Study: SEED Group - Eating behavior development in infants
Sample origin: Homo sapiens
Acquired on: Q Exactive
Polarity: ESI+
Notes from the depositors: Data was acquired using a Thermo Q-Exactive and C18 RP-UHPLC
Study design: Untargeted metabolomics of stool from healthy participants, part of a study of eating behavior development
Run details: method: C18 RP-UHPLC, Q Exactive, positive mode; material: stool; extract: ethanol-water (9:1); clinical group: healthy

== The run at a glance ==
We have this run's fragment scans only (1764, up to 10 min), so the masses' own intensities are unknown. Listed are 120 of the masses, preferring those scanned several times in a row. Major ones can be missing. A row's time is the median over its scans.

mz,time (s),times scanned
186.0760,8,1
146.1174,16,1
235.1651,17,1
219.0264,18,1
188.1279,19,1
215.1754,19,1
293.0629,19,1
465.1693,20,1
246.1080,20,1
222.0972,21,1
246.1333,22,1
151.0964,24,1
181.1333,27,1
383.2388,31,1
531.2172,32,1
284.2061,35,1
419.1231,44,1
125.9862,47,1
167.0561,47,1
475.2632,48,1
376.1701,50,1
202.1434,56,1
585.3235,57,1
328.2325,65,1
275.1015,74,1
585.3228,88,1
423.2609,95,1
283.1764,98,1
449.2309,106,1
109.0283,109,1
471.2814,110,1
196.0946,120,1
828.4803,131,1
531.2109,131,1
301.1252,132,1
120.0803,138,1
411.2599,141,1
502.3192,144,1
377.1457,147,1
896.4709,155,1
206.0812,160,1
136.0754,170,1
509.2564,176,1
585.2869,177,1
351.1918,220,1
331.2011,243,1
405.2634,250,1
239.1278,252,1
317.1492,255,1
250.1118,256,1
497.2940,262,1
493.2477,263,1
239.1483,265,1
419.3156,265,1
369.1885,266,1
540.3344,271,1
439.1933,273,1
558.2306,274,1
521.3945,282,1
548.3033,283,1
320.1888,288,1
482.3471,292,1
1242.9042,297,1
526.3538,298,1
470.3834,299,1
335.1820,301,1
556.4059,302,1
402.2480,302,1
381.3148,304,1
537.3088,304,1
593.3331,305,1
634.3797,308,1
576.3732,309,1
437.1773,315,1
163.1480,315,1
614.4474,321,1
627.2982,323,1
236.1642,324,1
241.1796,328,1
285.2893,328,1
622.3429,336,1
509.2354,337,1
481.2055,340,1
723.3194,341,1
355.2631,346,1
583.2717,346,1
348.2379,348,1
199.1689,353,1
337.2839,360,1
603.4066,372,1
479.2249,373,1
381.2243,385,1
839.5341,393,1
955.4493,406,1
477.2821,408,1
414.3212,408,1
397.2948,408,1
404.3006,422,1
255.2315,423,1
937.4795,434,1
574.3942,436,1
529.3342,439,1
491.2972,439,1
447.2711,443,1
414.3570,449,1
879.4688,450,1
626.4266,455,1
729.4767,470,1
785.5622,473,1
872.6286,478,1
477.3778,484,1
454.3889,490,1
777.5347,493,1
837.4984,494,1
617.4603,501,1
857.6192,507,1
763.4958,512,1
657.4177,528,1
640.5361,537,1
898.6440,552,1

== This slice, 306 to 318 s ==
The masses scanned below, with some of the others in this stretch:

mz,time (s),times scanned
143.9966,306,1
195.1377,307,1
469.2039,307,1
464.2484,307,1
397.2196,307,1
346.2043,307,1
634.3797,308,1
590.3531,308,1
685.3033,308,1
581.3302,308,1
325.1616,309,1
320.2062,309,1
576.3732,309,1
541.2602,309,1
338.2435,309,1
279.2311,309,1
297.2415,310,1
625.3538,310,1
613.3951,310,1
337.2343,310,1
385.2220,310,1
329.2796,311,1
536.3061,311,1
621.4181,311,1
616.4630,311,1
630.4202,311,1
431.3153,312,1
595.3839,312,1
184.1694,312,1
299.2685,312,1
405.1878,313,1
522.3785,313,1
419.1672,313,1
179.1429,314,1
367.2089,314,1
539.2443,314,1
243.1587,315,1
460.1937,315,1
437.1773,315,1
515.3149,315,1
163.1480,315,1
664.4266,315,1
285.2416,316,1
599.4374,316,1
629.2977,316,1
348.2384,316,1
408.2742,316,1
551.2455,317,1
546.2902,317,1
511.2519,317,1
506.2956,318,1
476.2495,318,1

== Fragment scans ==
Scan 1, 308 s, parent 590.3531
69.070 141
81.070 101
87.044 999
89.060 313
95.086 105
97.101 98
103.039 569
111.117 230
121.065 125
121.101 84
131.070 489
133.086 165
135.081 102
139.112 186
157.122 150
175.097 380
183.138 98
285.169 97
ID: C29H52NO11+; most likely C29H48O11 as [M+NH4]+. No structure assigned. Estimated probability 0.85.
Peak formulas, by exact mass:
285.169 C15H25O5+
183.138 C11H19O2+
175.097 C8H15O4+
157.122 C9H17O2+
139.112 C9H15O+
135.081 C9H11O+
131.070 C6H11O3+
121.101 C9H13+
121.065 C8H9O+
111.117 C8H15+
103.039 C4H7O3+
97.101 C7H13+
95.086 C7H11+
89.060 C4H9O2+
87.044 C4H7O2+
81.070 C6H9+
69.070 C5H9+

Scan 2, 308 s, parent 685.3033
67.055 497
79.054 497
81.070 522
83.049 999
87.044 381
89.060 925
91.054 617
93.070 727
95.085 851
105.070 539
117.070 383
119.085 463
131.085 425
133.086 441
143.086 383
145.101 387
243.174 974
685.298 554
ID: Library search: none. Ranked ion formulas (unconfirmed): C33H49O15+ 0.19. Small ions: 145.101 C11H13+, 143.086 C11H11+, 131.085 C10H11+, 119.085 C9H11+, 117.070 C9H9+, 105.070 C8H9+, 95.085 C7H11+, 93.070 C7H9+, 91.054 C7H7+, 89.060 C4H9O2+, 87.044 C4H7O2+, 83.049 C5H7O+, 81.070 C6H9+, 79.054 C6H7+, 67.055 C5H7+.

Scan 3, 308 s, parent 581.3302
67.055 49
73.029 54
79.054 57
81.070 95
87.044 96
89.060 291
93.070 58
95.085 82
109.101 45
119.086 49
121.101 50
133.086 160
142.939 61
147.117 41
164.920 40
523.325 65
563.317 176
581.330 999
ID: C29H50NaO10+; most likely C29H50O10 as [M+Na]+. No structure assigned. Another ion of the same compound would help confirm this. Estimated probability 0.87.
Peak formulas, by exact mass:
581.330 C29H50NaO10+ precursor
563.317 C29H48NaO9+ loss of H2O
147.117 C11H15+
121.101 C9H13+
119.086 C9H11+
109.101 C8H13+
95.085 C7H11+
93.070 C7H9+
89.060 C4H9O2+
87.044 C4H7O2+
81.070 C6H9+
79.054 C6H7+
73.029 C3H5O2+
67.055 C5H7+

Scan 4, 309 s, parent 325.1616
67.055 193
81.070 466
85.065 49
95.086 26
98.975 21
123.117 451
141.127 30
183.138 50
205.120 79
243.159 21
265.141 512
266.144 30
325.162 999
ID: C15H26NaO6+; most likely C15H26O6 as [M+Na]+. No structure assigned. Estimated probability 1.00. Class: Carboxylic acids and derivatives.
Peak formulas, by exact mass:
325.162 C15H26NaO6+ precursor
265.141 C13H22NaO4+ loss of C2H4O2
243.159 C13H23O4+ loss of C2H3NaO2
205.120 C11H18NaO2+
183.138 C11H19O2+
141.127 C9H17O+
123.117 C9H15+
95.086 C7H11+
85.065 C5H9O+
81.070 C6H9+
67.055 C5H7+
Candidates for C15H26O6 [M+Na]+, with the chance of each:
(3,6-diacetyloxy-2,4-dimethylheptyl) acetate, CC(=O)OCC(C)C(OC(C)=O)C(C)CC(C)OC(C)=O 0.05
[(3R,4S,6R)-4,6-diacetyloxy-7-methyloctan-3-yl] acetate, CCC(OC(C)=O)C(CC(OC(C)=O)C(C)C)OC(C)=O 0.04
CCCCCC(OC(C)=O)C(CCOC(C)=O)OC(C)=O (in silico) 0.03
something else 0.88

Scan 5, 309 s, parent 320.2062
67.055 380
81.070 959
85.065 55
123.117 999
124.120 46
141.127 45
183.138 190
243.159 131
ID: Appears at about the same time as scan 4, and the two masses fit one molecule, C15H26O6, as [M+Na]+ there and [M+NH4]+ here. So this ion is probably C15H30NO6+.
Peak formulas, by exact mass:
243.159 C13H23O4+ loss of C2H7NO2
183.138 C11H19O2+
141.127 C9H17O+
123.117 C9H15+
85.065 C5H9O+
81.070 C6H9+
67.055 C5H7+

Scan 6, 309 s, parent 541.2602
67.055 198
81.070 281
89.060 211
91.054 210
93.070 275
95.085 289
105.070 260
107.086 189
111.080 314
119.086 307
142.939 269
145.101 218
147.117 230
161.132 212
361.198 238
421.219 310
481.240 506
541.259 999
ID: C25H42NaO11+; most likely C25H42O11 as [M+Na]+. No structure assigned. Another ion of the same compound would help confirm this. Estimated probability 0.78.
Peak formulas, by exact mass:
541.259 C25H42NaO11+ precursor
481.240 C23H38NaO9+ loss of C2H4O2
421.219 C21H34NaO7+
361.198 C19H30NaO5+
161.132 C12H17+
147.117 C11H15+
145.101 C11H13+
119.086 C9H11+
111.080 C7H11O+
107.086 C8H11+
105.070 C8H9+
95.085 C7H11+
93.070 C7H9+
91.054 C7H7+
89.060 C4H9O2+
81.070 C6H9+
67.055 C5H7+

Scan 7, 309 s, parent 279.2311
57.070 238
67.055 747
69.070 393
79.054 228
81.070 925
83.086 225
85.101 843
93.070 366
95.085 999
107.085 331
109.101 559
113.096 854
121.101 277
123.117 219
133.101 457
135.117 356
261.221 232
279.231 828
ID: The ion is C18H31O2+. Estimated probability 1.00. Class: Fatty Acyls.
Peak formulas, by exact mass:
279.231 C18H31O2+ precursor
261.221 C18H29O+ loss of H2O
135.117 C10H15+
123.117 C9H15+
121.101 C9H13+
113.096 C7H13O+
109.101 C8H13+
107.085 C8H11+
95.085 C7H11+
93.070 C7H9+
85.101 C6H13+
83.086 C6H11+
81.070 C6H9+
79.054 C6H7+
69.070 C5H9+
67.055 C5H7+
57.070 C4H9+

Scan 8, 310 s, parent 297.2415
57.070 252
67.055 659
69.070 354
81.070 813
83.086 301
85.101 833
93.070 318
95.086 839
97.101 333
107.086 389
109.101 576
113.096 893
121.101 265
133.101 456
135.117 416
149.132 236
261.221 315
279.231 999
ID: The ion is C18H33O3+. Estimated probability 1.00.
Peak formulas, by exact mass:
279.231 C18H31O2+ loss of H2O
261.221 C18H29O+ loss of 2 H2O
149.132 C11H17+
135.117 C10H15+
121.101 C9H13+
113.096 C7H13O+
109.101 C8H13+
107.086 C8H11+
97.101 C7H13+
95.086 C7H11+
93.070 C7H9+
85.101 C6H13+
83.086 C6H11+
81.070 C6H9+
69.070 C5H9+
67.055 C5H7+
57.070 C4H9+

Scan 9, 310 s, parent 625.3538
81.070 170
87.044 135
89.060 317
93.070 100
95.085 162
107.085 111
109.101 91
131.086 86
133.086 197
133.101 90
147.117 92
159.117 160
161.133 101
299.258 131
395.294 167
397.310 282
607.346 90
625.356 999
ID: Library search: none. Ranked ion formulas (unconfirmed): C28H53N2O13+ 0.47. Small ions: 161.133 C12H17+, 159.117 C12H15+, 147.117 C11H15+, 131.086 C10H11+, 109.101 C8H13+, 107.085 C8H11+, 95.085 C7H11+, 93.070 C7H9+, 89.060 C4H9O2+, 87.044 C4H7O2+, 81.070 C6H9+.

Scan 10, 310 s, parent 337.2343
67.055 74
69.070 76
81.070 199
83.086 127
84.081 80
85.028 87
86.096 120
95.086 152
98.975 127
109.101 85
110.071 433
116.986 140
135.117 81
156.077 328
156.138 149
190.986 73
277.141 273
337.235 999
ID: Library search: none. Formula: undetermined. Small ions: 156.138 C9H18NO+, 156.077 C6H10N3O2+, 135.117 C10H15+, 110.071 C5H8N3+, 109.101 C8H13+, 95.086 C7H11+, 86.096 C5H12N+, 85.028 C4H5O2+, 84.081 C5H10N+, 83.086 C6H11+, 81.070 C6H9+, 69.070 C5H9+, 67.055 C5H7+.

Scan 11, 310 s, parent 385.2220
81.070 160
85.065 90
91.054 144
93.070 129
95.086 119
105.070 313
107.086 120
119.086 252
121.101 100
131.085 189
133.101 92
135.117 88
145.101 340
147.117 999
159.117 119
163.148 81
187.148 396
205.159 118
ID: C20H33O7+; most likely C20H32O7 as [M+H]+. No structure assigned. Estimated probability 0.93.
Peak formulas, by exact mass:
205.159 C14H21O+
187.148 C14H19+
163.148 C12H19+
159.117 C12H15+
147.117 C11H15+
145.101 C11H13+
135.117 C10H15+
131.085 C10H11+
121.101 C9H13+
119.086 C9H11+
107.086 C8H11+
105.070 C8H9+
95.086 C7H11+
93.070 C7H9+
91.054 C7H7+
85.065 C5H9O+
81.070 C6H9+

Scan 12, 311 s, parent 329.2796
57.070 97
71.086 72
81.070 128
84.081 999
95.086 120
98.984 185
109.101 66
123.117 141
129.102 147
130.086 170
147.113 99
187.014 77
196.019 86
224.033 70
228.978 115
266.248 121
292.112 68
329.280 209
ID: C18H37N2O3+; most likely C18H36N2O3 as [M+H]+. No structure assigned. Estimated probability 0.90. Class: Carboxylic acids and derivatives.
Peak formulas, by exact mass:
329.280 C18H37N2O3+ precursor
266.248 C17H32NO+ loss of CH5NO2
147.113 C6H15N2O2+
130.086 C6H12NO2+
129.102 C6H13N2O+
123.117 C9H15+
109.101 C8H13+
95.086 C7H11+
84.081 C5H10N+
81.070 C6H9+
71.086 C5H11+
57.070 C4H9+
Candidates for C18H36N2O3 [M+H]+, with the chance of each:
Lauroyl Lysine, CCCCCCCCCCCC(=O)NCCCCC(N)C(=O)O 0.19
Lys-C12:0, CCCCCCCCCCCC(=O)NC(CCCCN)C(=O)O 0.08
something else 0.73

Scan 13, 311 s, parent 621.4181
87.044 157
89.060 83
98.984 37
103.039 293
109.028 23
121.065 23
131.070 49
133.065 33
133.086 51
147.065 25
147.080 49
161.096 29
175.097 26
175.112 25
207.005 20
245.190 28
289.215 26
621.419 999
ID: Tentatively PPG (10), CC(O)COC(C)COC(C)COC(C)COC(C)COC(C)COC(C)COC(C)COC(C)COC(C)CO (C30H62O11, [M+Na]+). Estimated probability 0.51. Class: Organooxygen compounds. Another ion of the same compound would help confirm this.
Peak formulas, by exact mass:
621.419 C30H62NaO11+ precursor
289.215 C19H29O2+
245.190 C17H25O+
175.112 C12H15O+
175.097 C8H15O4+
161.096 C11H13O+
147.080 C10H11O+
147.065 C6H11O4+
133.065 C9H9O+
131.070 C6H11O3+
121.065 C8H9O+
109.028 C6H5O2+
103.039 C4H7O3+
89.060 C4H9O2+
87.044 C4H7O2+

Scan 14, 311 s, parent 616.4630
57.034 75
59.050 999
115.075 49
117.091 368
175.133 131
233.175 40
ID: Elutes with scan 13, and the two masses fit one molecule, C30H62O11, as [M+Na]+ there and [M+NH4]+ here. [M+NH4]+ of C30H62O11, probably PPG (10), CC(O)COC(C)COC(C)COC(C)COC(C)COC(C)COC(C)COC(C)COC(C)COC(C)CO. Estimated probability 0.81. Class: Organooxygen compounds.
Peak formulas, by exact mass:
233.175 C12H25O4+
175.133 C9H19O3+
117.091 C6H13O2+
115.075 C6H11O2+
59.050 C3H7O+
57.034 C3H5O+
Candidates for C30H62O11 [M+NH4]+, with the chance of each:
PPG (10), CC(O)COC(C)COC(C)COC(C)COC(C)COC(C)COC(C)COC(C)COC(C)COC(C)CO 0.81
CC(O)COC(C)COC(C)COC(C)COC(C)COCC(C)OCC(C)OCC(C)OCC(C)OCC(C)O 0.06
something else 0.13

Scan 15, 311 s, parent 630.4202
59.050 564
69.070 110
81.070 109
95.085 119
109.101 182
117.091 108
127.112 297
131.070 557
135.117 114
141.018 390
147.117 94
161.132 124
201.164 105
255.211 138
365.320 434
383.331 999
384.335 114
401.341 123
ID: The ion is C33H60NO10+. Another ion of the same compound would help confirm this. Estimated probability 0.91.
Peak formulas, by exact mass:
401.341 C27H45O2+
255.211 C19H27+
201.164 C15H21+
161.132 C12H17+
147.117 C11H15+
141.018 C6H5O4+
135.117 C10H15+
131.070 C6H11O3+
127.112 C8H15O+
117.091 C6H13O2+
109.101 C8H13+
95.085 C7H11+
81.070 C6H9+
69.070 C5H9+
59.050 C3H7O+

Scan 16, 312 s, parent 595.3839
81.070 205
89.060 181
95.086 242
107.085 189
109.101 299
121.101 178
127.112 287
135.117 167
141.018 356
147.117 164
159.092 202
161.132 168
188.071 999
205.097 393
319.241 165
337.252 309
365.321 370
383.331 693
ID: The ion is C33H55O9+. Estimated probability 0.99.
Peak formulas, by exact mass:
383.331 C27H43O+
365.321 C27H41+
319.241 C24H31+
161.132 C12H17+
147.117 C11H15+
141.018 C6H5O4+
135.117 C10H15+
127.112 C8H15O+
121.101 C9H13+
109.101 C8H13+
107.085 C8H11+
95.086 C7H11+
81.070 C6H9+

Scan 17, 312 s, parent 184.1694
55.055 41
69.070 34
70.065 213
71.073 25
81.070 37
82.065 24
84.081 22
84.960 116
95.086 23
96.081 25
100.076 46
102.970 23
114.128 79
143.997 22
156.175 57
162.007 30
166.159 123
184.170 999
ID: C11H22NO+; most likely C11H21NO as [M+H]+. No structure assigned. Estimated probability 0.83.
Peak formulas, by exact mass:
184.170 C11H22NO+ precursor
166.159 C11H20N+ loss of H2O
156.175 C10H22N+ loss of CO
114.128 C7H16N+ loss of C4H6O
100.076 C5H10NO+ loss of C6H12
96.081 C6H10N+ loss of C5H12O
95.086 C7H11+ loss of C4H11NO
84.081 C5H10N+
82.065 C5H8N+
81.070 C6H9+
70.065 C4H8N+
69.070 C5H9+
55.055 C4H7+

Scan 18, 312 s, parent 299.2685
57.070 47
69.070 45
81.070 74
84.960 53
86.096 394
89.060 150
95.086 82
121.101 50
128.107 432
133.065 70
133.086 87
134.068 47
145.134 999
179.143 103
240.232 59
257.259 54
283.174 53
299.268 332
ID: C17H35N2O2+; most likely C17H34N2O2 as [M+H]+. No structure assigned. Estimated probability 0.86.
Peak formulas, by exact mass:
299.268 C17H35N2O2+ precursor
257.259 C15H33N2O+ loss of C2H2O
240.232 C15H30NO+ loss of C2H5NO
145.134 C7H17N2O+
133.065 C9H9O+
128.107 C7H14NO+
121.101 C9H13+
95.086 C7H11+
86.096 C5H12N+
81.070 C6H9+
69.070 C5H9+
57.070 C4H9+
Candidates for C17H34N2O2 [M+H]+, with the chance of each:
CCCCCCCCCC(=O)NCCCCCNC(C)=O (in silico) 0.17
something else 0.83

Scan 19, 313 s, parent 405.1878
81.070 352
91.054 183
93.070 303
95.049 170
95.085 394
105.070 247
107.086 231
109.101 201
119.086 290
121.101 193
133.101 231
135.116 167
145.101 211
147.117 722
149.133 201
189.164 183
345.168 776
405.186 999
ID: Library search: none. Formula: undetermined. Precursor loses C2H4O2 to 345.168. Small ions: 149.133 C11H17+, 147.117 C11H15+, 145.101 C11H13+, 135.116 C10H15+, 121.101 C9H13+, 119.086 C9H11+, 109.101 C8H13+, 107.086 C8H11+, 105.070 C8H9+, 95.085 C7H11+, 95.049 C6H7O+, 93.070 C7H9+, 91.054 C7H7+, 81.070 C6H9+.

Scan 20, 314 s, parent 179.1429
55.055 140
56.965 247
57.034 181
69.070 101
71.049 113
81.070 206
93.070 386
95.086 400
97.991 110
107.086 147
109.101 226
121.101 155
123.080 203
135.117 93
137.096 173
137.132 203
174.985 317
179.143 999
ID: The ion is C12H19O+. Estimated probability 1.00.
Peak formulas, by exact mass:
179.143 C12H19O+ precursor
137.132 C10H17+ loss of C2H2O
137.096 C9H13O+ loss of C3H6
135.117 C10H15+ loss of C2H4O
123.080 C8H11O+ loss of C4H8
121.101 C9H13+ loss of C3H6O
109.101 C8H13+ loss of C4H6O
107.086 C8H11+ loss of C4H8O
95.086 C7H11+ loss of C5H8O
93.070 C7H9+ loss of C5H10O
81.070 C6H9+ loss of C6H10O
71.049 C4H7O+
69.070 C5H9+
57.034 C3H5O+
55.055 C4H7+

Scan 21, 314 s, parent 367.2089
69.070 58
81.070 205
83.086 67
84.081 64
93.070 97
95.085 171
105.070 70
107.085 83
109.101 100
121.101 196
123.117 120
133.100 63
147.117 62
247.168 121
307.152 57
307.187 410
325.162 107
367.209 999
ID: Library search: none. Formula: undetermined. Precursor loses C3H6 to 325.162. Small ions: 147.117 C11H15+, 123.117 C9H15+, 121.101 C9H13+, 109.101 C8H13+, 107.085 C8H11+, 105.070 C8H9+, 95.085 C7H11+, 93.070 C7H9+, 84.081 C5H10N+, 83.086 C6H11+, 81.070 C6H9+, 69.070 C5H9+.

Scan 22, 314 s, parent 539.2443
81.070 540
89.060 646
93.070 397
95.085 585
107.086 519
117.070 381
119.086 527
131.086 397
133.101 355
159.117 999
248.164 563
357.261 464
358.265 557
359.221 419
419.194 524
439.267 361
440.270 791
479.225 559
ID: Tentative composition C25H40NaO11+. Another ion of the same compound would help confirm this. Estimated probability 0.69.
Peak formulas, by exact mass:
479.225 C23H36NaO9+ loss of C2H4O2
439.267 C22H40NaO7+ loss of C3O4
159.117 C12H15+
131.086 C10H11+
119.086 C9H11+
117.070 C9H9+
107.086 C8H11+
95.085 C7H11+
93.070 C7H9+
89.060 C4H9O2+
81.070 C6H9+

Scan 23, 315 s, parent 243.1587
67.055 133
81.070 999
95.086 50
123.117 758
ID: C13H23O4+; most likely C13H22O4 as [M+H]+. No structure assigned. Estimated probability 0.94.
Peak formulas, by exact mass:
123.117 C9H15+
95.086 C7H11+
81.070 C6H9+
67.055 C5H7+

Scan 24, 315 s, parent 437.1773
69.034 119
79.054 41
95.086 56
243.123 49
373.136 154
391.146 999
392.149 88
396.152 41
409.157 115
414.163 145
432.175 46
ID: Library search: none. Formula: undetermined. Small ions: 95.086 C7H11+, 69.034 C4H5O+.

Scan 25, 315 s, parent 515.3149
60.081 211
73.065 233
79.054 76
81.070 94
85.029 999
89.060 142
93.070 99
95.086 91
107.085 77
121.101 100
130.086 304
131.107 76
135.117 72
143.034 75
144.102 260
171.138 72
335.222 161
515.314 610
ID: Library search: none. Ranked ion formulas (unconfirmed): C26H47N2O6S+ 0.73. Assuming C26H47N2O6S+: peaks explained: 335.222 C20H31O4+, 171.138 C10H19O2+, 144.102 C7H14NO2+, 143.034 C6H7O4+, 135.117 C10H15+, 131.107 C7H15O2+, 130.086 C6H12NO2+, 121.101 C9H13+, 107.085 C8H11+, 95.086 C7H11+, 93.070 C7H9+, 85.029 C4H5O2+, 81.070 C6H9+, 79.054 C6H7+, 73.065 C4H9O+, 60.081 C3H10N+.

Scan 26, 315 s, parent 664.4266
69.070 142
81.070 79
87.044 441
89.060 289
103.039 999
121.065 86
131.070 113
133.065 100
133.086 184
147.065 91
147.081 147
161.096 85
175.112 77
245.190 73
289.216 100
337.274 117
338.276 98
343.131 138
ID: C33H62NO12+; most likely C33H58O12 as [M+NH4]+. No structure assigned. Estimated probability 0.90. Class: Benzene and substituted derivatives.
Peak formulas, by exact mass:
343.131 C23H19O3+
337.274 C21H37O3+
289.216 C19H29O2+
245.190 C17H25O+
175.112 C12H15O+
161.096 C11H13O+
147.081 C10H11O+
147.065 C6H11O4+
133.065 C9H9O+
131.070 C6H11O3+
121.065 C8H9O+
103.039 C4H7O3+
89.060 C4H9O2+
87.044 C4H7O2+
81.070 C6H9+
69.070 C5H9+

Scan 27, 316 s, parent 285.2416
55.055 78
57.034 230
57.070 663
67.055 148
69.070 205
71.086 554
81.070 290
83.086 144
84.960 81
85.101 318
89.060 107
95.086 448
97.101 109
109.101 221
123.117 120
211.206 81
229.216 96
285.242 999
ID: Tentative composition C17H33O3+. Estimated probability 0.80.
Peak formulas, by exact mass:
285.242 C17H33O3+ precursor
229.216 C14H29O2+ loss of C3H4O
211.206 C14H27O+ loss of C3H6O2
123.117 C9H15+
109.101 C8H13+
97.101 C7H13+
95.086 C7H11+
85.101 C6H13+
83.086 C6H11+
81.070 C6H9+
71.086 C5H11+
69.070 C5H9+
67.055 C5H7+
57.070 C4H9+
57.034 C3H5O+
55.055 C4H7+

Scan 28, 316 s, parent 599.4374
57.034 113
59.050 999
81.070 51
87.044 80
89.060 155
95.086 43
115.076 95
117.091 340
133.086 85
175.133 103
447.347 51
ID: Comes out with scan 14, and the two masses fit one molecule, C30H62O11, as [M+NH4]+ there and [M+H]+ here. C30H62O11, [M+H]+: PPG (10) or an isomer (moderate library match). CC(CO)OCC(C)OCC(C)OCC(C)OCC(C)OCC(C)OCC(C)OCC(C)OCC(C)OCC(C)O. Belongs to Organooxygen compounds.
Peak formulas, by exact mass:
175.133 C9H19O3+
117.091 C6H13O2+
115.076 C6H11O2+
59.050 C3H7O+
57.034 C3H5O+

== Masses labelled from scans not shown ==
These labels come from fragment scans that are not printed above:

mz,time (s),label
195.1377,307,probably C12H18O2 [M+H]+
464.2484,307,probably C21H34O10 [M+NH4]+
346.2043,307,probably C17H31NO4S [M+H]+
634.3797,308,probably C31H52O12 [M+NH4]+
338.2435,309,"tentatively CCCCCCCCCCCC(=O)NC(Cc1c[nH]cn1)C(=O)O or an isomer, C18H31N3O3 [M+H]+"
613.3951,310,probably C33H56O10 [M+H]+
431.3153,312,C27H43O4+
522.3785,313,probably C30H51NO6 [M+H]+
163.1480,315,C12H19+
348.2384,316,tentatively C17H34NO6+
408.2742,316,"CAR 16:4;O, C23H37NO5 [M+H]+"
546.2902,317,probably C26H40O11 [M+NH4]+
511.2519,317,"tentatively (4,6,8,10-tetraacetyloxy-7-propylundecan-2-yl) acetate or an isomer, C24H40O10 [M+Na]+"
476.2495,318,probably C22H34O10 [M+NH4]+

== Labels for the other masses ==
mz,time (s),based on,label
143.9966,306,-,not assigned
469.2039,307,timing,probably [M+Na]+ of the molecule that gives 464.2484 (C21H34O10)
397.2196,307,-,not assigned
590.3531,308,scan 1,probably C29H48O11 [M+NH4]+
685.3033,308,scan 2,not assigned
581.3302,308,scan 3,probably C29H50O10 [M+Na]+
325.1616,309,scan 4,probably C15H26O6 [M+Na]+
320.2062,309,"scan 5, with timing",probably [M+NH4]+ of the molecule that gives 325.1616 (C15H26O6)
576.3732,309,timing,probably [M+NH4]+ of the molecule that gives 581.3302 (C29H50O10)
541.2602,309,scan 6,probably C25H42O11 [M+Na]+
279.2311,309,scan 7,C18H31O2+
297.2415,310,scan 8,C18H33O3+
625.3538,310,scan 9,not assigned
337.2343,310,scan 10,not assigned
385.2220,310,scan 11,probably C20H32O7 [M+H]+
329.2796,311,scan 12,probably C18H36N2O3 [M+H]+
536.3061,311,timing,probably [M+NH4]+ of the molecule that gives 541.2602 (C25H42O11)
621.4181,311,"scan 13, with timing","probably [M+Na]+ of the molecule that gives 616.4630 (likely PPG (10)), usually a lab contaminant"
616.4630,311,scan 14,"likely PPG (10), C30H62O11 [M+NH4]+, usually a lab contaminant"
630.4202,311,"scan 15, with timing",probably [M+NH4]+ of the molecule that gives 613.3951 (C33H56O10)
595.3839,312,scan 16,C33H55O9+
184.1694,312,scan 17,probably C11H21NO [M+H]+
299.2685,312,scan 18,probably C17H34N2O2 [M+H]+
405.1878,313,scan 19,not assigned
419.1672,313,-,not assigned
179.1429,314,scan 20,C12H19O+
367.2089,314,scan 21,not assigned
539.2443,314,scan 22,tentatively C25H40NaO11+
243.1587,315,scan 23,probably C13H22O4 [M+H]+
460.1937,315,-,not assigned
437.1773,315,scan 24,not assigned
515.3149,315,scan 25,not assigned
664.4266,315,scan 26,probably C33H58O12 [M+NH4]+
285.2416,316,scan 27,tentatively C17H33O3+
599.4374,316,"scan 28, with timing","probably [M+H]+ of the molecule that gives 616.4630 (likely PPG (10)), usually a lab contaminant"
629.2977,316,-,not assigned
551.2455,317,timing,probably [M+Na]+ of the molecule that gives 546.2902 (C26H40O11)
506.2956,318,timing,probably [M+NH4]+ of the molecule that gives 511.2519 (C24H40O10)

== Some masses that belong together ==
- At 307 s, 2 masses probably come from one molecule, C21H34O10: 464.2484 [M+NH4]+ and 469.2039 [M+Na]+.
- At 308 s, 2 masses probably come from one molecule, C29H50O10: 581.3302 [M+Na]+ and 576.3732 [M+NH4]+.
- At 309 s, 2 masses probably come from one molecule, C15H26O6: 325.1616 [M+Na]+ and 320.2062 [M+NH4]+.
- At 309 s, 2 masses probably come from one molecule, C25H42O11: 541.2602 [M+Na]+ and 536.3061 [M+NH4]+.
- At 310 s, 2 masses probably come from one molecule, C33H56O10: 613.3951 [M+H]+ and 630.4202 [M+NH4]+.
- At 311 s, 3 masses probably come from one molecule, likely PPG (10) (C30H62O11), usually a lab contaminant: 616.4630 [M+NH4]+, 599.4374 [M+H]+ and 621.4181 [M+Na]+.
- At 317 s, 2 masses probably come from one molecule, C26H40O11: 546.2902 [M+NH4]+ and 551.2455 [M+Na]+.
- At 317 s, 2 masses probably come from one molecule, tentatively (4,6,8,10-tetraacetyloxy-7-propylundecan-2-yl) acetate or an isomer (C24H40O10): 511.2519 [M+Na]+ and 506.2956 [M+NH4]+.